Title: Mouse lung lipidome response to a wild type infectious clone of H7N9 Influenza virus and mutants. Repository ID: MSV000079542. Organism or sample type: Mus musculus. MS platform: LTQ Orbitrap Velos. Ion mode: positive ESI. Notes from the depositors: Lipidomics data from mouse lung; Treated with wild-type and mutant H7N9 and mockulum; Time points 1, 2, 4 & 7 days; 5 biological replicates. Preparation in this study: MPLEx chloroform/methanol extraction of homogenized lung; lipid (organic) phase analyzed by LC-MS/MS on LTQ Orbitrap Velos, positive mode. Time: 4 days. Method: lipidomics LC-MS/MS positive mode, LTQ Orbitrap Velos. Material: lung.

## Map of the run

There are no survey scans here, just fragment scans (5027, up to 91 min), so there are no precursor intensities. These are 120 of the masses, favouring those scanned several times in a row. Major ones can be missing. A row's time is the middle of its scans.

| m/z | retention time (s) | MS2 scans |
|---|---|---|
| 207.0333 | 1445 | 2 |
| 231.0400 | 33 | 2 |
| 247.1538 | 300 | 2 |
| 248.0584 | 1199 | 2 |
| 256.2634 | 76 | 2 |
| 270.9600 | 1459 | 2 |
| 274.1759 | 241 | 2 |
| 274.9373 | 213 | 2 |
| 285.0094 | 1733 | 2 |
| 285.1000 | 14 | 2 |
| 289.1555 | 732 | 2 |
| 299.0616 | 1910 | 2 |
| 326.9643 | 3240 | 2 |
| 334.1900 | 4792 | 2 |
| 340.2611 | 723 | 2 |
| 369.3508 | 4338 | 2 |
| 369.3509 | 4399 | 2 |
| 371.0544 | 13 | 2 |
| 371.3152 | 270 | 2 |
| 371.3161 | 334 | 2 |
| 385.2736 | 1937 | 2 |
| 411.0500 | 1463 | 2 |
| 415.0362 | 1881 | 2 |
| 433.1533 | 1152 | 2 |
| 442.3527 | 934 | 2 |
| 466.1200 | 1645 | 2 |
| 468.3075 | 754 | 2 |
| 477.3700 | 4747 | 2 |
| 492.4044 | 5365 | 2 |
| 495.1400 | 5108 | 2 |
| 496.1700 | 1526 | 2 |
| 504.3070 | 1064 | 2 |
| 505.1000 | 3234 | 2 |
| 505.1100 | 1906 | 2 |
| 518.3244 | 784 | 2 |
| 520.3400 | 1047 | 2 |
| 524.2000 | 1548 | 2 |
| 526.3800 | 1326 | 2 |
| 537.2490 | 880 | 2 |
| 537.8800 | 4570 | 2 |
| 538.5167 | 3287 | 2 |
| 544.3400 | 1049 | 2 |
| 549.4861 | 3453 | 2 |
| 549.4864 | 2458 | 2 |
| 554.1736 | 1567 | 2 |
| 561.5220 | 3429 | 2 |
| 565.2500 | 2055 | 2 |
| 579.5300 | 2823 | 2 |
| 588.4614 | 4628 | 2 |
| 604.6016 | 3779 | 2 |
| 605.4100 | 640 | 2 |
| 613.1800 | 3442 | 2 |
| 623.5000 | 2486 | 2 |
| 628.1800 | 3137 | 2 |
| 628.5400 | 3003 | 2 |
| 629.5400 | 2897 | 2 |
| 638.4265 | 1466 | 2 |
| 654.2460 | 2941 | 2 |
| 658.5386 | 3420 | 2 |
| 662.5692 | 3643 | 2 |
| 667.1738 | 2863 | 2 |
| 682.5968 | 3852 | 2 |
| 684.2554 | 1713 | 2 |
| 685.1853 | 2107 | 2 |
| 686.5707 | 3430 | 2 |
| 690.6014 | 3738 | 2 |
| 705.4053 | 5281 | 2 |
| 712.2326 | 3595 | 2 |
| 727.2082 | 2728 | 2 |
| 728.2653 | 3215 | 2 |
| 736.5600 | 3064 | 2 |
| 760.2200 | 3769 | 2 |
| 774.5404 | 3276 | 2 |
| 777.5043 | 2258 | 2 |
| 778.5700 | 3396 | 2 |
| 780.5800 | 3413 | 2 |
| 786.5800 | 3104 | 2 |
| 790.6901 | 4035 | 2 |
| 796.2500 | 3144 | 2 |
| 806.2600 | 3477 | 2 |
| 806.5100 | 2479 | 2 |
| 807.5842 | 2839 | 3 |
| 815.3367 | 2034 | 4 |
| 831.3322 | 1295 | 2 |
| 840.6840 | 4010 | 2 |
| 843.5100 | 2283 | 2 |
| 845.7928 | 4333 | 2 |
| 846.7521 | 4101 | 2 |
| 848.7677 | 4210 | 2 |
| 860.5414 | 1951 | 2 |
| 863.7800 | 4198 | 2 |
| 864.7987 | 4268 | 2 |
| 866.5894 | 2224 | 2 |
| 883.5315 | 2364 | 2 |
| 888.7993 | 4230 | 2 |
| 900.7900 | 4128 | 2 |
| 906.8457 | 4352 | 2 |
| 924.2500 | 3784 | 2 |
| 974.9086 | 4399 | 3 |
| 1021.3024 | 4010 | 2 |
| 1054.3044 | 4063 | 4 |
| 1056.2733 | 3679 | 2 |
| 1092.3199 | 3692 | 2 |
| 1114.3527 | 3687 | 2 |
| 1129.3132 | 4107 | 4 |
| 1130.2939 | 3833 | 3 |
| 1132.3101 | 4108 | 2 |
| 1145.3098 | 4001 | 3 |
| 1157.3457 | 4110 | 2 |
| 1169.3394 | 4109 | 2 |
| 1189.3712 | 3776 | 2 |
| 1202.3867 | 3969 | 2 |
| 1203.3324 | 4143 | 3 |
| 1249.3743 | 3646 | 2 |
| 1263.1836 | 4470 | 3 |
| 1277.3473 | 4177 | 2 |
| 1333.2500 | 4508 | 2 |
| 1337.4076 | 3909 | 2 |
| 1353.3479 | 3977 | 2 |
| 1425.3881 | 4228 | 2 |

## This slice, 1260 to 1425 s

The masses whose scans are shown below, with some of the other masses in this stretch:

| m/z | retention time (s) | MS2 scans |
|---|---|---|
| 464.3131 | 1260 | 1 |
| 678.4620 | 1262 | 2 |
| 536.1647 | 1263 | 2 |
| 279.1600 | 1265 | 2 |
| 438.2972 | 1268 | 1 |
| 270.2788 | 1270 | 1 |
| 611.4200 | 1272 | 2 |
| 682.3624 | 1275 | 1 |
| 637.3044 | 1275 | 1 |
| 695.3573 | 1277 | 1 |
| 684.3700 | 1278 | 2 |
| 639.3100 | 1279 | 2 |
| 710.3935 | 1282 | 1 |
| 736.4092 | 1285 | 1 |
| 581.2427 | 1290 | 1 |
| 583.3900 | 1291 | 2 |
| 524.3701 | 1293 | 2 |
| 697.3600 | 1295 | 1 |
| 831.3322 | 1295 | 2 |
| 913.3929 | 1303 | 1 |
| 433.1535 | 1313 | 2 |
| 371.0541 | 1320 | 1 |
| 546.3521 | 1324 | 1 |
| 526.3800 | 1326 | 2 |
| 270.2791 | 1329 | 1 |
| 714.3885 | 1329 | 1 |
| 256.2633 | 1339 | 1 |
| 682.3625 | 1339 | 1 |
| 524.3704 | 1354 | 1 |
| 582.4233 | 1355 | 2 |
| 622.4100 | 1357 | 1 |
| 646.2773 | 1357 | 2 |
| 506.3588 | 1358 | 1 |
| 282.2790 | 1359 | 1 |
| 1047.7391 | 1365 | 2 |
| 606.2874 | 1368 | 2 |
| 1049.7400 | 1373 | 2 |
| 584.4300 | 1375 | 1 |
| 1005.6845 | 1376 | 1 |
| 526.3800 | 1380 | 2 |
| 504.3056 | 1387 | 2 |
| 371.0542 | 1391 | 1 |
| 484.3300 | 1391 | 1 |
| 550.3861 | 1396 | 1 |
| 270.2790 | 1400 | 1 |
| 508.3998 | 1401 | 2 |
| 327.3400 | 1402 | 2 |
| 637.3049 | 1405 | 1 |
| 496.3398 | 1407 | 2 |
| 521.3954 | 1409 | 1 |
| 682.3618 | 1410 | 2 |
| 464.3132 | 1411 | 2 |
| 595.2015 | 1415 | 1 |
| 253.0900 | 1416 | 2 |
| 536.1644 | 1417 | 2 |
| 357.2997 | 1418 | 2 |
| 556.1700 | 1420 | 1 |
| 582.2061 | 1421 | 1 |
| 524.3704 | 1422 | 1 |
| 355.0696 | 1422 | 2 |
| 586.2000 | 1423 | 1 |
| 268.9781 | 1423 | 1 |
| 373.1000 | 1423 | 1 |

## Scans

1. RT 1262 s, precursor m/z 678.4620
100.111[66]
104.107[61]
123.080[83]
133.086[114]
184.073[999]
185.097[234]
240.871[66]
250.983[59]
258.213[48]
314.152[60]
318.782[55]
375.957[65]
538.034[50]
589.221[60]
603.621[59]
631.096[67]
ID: Low-mass fragments fit 133.086 C6H13O3+, 104.107 C5H14NO+.

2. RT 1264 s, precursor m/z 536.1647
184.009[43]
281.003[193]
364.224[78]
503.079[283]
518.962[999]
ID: Reads as siloxane background ion. A better scan would help confirm this. (p = 0.93)

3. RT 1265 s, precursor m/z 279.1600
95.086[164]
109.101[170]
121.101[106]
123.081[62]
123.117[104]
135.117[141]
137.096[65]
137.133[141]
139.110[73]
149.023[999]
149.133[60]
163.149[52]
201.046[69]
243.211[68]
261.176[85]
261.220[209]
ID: Ion formula probably C16H23O4+. A better scan would help confirm this. (p = 0.61).
Possible structures for C16H22O4 [M+H]+ (probability):
- Dibutyl phthalate, CCCCOC(=O)c1ccccc1C(=O)OCCCC (20%)
- Diisobutyl phthalate, CC(C)COC(=O)c1ccccc1C(=O)OCC(C)C (4%)
- none of these (76%)
Fragment ions:
- 95.086 = C7H11+
- 109.101 = C8H13+
- 121.101 = C9H13+
- 123.081 = C8H11O+
- 123.117 = C9H15+
- 135.117 = C10H15+
- 137.096 = C9H13O+
- 137.133 = C10H17+
- 149.023 = C8H5O3+
- 149.133 = C11H17+
- 163.149 = C12H19+

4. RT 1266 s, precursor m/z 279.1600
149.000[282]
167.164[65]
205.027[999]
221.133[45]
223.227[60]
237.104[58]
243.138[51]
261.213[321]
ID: Ion formula probably C16H23O4+. A better scan would help confirm this. Much of the strong signal is not assigned to this ion.

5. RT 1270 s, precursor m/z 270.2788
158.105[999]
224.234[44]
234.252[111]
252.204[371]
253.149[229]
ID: Ion formula probably C17H36NO+. A better scan would help confirm this. Much of the strong signal is not assigned to this ion.

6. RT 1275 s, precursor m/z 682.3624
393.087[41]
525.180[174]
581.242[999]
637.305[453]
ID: Tentative formulas, best first: C31H56NO15+, score 0.70. Under C31H56NO15+: fragment formulas: 637.305 C29H49O15+, 581.242 C25H41O15+, 525.180 C21H33O15+, 393.087 C11H21O15+. Losses from the precursor: C2H7N to 637.305.

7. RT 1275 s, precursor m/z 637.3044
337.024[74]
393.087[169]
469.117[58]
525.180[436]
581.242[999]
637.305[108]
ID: Tentative formulas, best first: C29H49O15+, score 0.76. If right, neutral C29H48O15, [M+H]+. Under C29H49O15+: fragment formulas: 581.242 C25H41O15+, 525.180 C21H33O15+, 469.117 C17H25O15+, 393.087 C11H21O15+. Losses from the precursor: C4H8 to 581.242.

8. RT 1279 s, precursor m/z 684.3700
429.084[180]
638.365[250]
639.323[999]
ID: Reads as siloxane background ion. A better scan would help confirm this. (p = 0.93)

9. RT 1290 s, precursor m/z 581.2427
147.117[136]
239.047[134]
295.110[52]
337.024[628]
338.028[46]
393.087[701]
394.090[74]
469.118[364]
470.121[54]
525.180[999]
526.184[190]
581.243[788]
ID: Losses from the precursor: C4H8 to 525.180. Low-mass fragments fit 147.117 C11H15+.

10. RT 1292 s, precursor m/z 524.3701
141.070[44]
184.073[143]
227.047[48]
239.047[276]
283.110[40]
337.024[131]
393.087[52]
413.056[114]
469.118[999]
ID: Ion formula C26H55NO7P+; adduct and structure open. Much of the strong signal is not assigned to this ion.

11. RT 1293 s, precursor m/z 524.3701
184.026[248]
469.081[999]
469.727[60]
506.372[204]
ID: Ion formula C26H55NO7P+; adduct and structure open. A better scan would help confirm this. Much of the strong signal is not assigned to this ion.

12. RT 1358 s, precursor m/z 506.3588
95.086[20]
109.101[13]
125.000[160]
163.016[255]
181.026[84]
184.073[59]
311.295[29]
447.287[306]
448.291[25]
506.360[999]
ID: Lipid LPC O-18:2 (C26H52NO6P, [M+H]+), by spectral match. (ether lysophosphatidylcholine).
Fragment ions:
- 125.000 = C2H6O4P+
- 163.016 = C5H8O4P+
- 181.026 = C5H10O5P+
- 184.073 = C5H15NO4P+
- 447.287 = C23H44O6P+ loss of C3H9N
- 506.360 = C26H53NO6P+ precursor

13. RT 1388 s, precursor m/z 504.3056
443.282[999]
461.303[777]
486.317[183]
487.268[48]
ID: Ion formula C23H48NNaO7P+; adduct and structure open. A better scan would help confirm this.

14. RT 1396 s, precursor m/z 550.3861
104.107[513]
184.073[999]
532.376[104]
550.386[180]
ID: Fragments are those of a lysophosphatidylcholine. Mass fits LPC 20:1, C28H56NO7P, as [M+H]+. Double-bond position and branching are not determined.
Fragment ions:
- 104.107 = C5H14NO+
- 184.073 = C5H15NO4P+
- 532.376 = C28H55NO6P+ loss of H2O
- 550.386 = C28H57NO7P+ precursor

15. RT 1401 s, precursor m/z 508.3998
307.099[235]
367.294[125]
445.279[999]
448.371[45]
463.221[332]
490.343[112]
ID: Ion formula probably C30H54NO5+. A better scan would help confirm this. Much of the strong signal is not assigned to this ion.

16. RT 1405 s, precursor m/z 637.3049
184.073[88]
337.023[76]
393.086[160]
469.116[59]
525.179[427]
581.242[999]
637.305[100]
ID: Tentative formulas, best first: C27H50NaO15+, score 0.25. Losses from the precursor: C4H8 to 581.242.

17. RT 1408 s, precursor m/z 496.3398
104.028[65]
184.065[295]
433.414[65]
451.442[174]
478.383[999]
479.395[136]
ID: Ion formula probably C24H51NO7P+. Much of the strong signal is not assigned to this ion.

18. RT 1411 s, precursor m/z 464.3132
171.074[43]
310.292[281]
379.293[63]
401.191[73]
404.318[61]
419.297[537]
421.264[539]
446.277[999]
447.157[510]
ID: Ion formula C23H47NO6P+; adduct and structure open. A better scan would help confirm this. Much of the strong signal is not assigned to this ion.

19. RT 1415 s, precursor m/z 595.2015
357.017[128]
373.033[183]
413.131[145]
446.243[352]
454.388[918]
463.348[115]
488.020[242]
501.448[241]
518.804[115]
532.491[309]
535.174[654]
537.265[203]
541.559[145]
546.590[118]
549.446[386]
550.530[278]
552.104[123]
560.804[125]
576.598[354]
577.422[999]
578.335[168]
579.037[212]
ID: Ion formula probably C28H35O14+. Much of the strong signal is not assigned to this ion.

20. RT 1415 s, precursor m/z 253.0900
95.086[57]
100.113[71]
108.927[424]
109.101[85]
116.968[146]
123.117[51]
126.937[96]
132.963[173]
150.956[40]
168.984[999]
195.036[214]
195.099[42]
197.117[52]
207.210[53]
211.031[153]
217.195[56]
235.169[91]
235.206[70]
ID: Low-mass fragments fit 123.117 C9H15+, 109.101 C8H13+, 95.086 C7H11+.

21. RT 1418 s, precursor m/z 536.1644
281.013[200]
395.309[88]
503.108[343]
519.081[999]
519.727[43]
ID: Reads as siloxane background ion. A better scan would help confirm this. (p = 0.93)

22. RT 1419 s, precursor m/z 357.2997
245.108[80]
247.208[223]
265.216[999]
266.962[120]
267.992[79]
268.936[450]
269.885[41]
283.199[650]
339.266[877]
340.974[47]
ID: Ion formula C21H41O4+; adduct and structure open. A better scan would help confirm this. Much of the strong signal is not assigned to this ion.

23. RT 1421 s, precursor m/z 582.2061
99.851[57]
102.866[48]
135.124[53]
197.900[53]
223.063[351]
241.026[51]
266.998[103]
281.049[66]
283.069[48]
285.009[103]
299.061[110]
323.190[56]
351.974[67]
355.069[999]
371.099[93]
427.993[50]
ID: Reads as siloxane background ion. (p = 0.95)

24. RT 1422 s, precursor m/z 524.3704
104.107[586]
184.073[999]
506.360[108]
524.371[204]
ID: [M+H]+ of LPC 18:0, C26H54NO7P (rule-based lipid annotation).
Fragment ions:
- 104.107 = C5H14NO+
- 184.073 = C5H15NO4P+
- 506.360 = C26H53NO6P+ loss of H2O
- 524.371 = C26H55NO7P+ precursor

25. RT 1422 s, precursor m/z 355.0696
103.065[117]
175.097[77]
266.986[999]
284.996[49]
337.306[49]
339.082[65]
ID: Reads as siloxane background ion. A better scan would help confirm this. (p = 0.93)

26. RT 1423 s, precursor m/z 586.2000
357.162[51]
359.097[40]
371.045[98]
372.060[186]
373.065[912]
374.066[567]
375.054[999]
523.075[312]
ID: Tentative formulas, best first: C30H37NO7PS+, score 0.25; C32H32N3O6S+, score 0.08.

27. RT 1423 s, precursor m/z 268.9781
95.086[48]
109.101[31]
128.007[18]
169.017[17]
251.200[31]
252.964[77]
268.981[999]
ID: Unknown.

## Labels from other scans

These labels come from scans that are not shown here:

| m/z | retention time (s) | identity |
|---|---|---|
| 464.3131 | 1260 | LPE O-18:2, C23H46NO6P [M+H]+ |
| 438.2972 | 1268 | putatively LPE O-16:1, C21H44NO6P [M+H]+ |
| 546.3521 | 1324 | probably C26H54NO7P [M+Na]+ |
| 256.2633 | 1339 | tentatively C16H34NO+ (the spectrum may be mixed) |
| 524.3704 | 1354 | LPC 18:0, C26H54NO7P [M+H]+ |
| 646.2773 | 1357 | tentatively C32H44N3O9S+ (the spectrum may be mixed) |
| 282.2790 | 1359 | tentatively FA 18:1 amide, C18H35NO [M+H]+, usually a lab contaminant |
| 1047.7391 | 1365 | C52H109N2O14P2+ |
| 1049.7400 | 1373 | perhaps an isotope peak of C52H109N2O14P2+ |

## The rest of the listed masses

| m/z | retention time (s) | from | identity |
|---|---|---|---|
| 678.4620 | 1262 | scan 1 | unassigned |
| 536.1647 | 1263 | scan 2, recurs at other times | probably a siloxane background ion (perhaps background, or a peak's tail) |
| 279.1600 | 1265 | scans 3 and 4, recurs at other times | tentatively C16H23O4+ (perhaps background, or a peak's tail) |
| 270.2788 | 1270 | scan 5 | tentatively C17H36NO+ (the spectrum may be mixed) |
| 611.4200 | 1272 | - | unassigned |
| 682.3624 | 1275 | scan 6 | unassigned |
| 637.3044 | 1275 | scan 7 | unassigned |
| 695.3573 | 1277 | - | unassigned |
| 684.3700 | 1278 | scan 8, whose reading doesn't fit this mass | unassigned |
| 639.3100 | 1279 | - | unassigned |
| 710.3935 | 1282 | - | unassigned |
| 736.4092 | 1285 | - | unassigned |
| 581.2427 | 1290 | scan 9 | unassigned |
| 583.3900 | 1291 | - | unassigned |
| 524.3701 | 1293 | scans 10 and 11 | probably C26H55NO7P+ (the spectrum may be mixed) |
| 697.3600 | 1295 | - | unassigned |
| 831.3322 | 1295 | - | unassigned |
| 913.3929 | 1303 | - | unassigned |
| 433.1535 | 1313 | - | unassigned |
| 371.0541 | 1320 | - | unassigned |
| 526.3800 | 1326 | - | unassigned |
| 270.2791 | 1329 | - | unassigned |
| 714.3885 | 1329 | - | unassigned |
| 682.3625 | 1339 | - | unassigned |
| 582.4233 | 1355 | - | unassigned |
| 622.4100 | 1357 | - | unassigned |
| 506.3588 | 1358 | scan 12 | putatively LPC O-18:2, C26H52NO6P [M+H]+ |
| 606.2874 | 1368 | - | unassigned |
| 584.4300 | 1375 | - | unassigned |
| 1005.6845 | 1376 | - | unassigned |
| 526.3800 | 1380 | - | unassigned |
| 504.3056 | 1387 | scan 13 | probably C23H48NNaO7P+ |
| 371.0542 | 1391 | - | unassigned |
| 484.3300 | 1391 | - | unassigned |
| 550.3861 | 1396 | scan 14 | LPC 20:1, C28H56NO7P [M+H]+ |
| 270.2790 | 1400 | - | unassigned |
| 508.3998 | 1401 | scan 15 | tentatively C30H54NO5+ (the spectrum may be mixed) |
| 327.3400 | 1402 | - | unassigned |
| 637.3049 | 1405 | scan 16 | unassigned |
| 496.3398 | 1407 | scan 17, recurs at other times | tentatively C24H51NO7P+ (the spectrum may be mixed) (perhaps background, or a peak's tail) |
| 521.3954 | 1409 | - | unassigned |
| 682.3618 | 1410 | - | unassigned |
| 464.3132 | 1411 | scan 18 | probably C23H47NO6P+ (the spectrum may be mixed) |
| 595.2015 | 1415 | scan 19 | tentatively C28H35O14+ (the spectrum may be mixed) |
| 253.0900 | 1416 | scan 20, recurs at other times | unassigned (perhaps background, or a peak's tail) |
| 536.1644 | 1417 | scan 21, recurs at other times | probably a siloxane background ion (perhaps background, or a peak's tail) |
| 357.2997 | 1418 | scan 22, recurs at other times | probably C21H41O4+ (the spectrum may be mixed) (perhaps background, or a peak's tail) |
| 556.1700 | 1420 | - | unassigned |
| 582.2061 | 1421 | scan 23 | probably a siloxane background ion |
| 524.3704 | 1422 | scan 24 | LPC 18:0, C26H54NO7P [M+H]+ |
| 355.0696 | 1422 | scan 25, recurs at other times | probably a siloxane background ion (perhaps background, or a peak's tail) |
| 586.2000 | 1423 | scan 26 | unassigned |
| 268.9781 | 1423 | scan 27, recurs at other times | unassigned (perhaps background, or a peak's tail) |
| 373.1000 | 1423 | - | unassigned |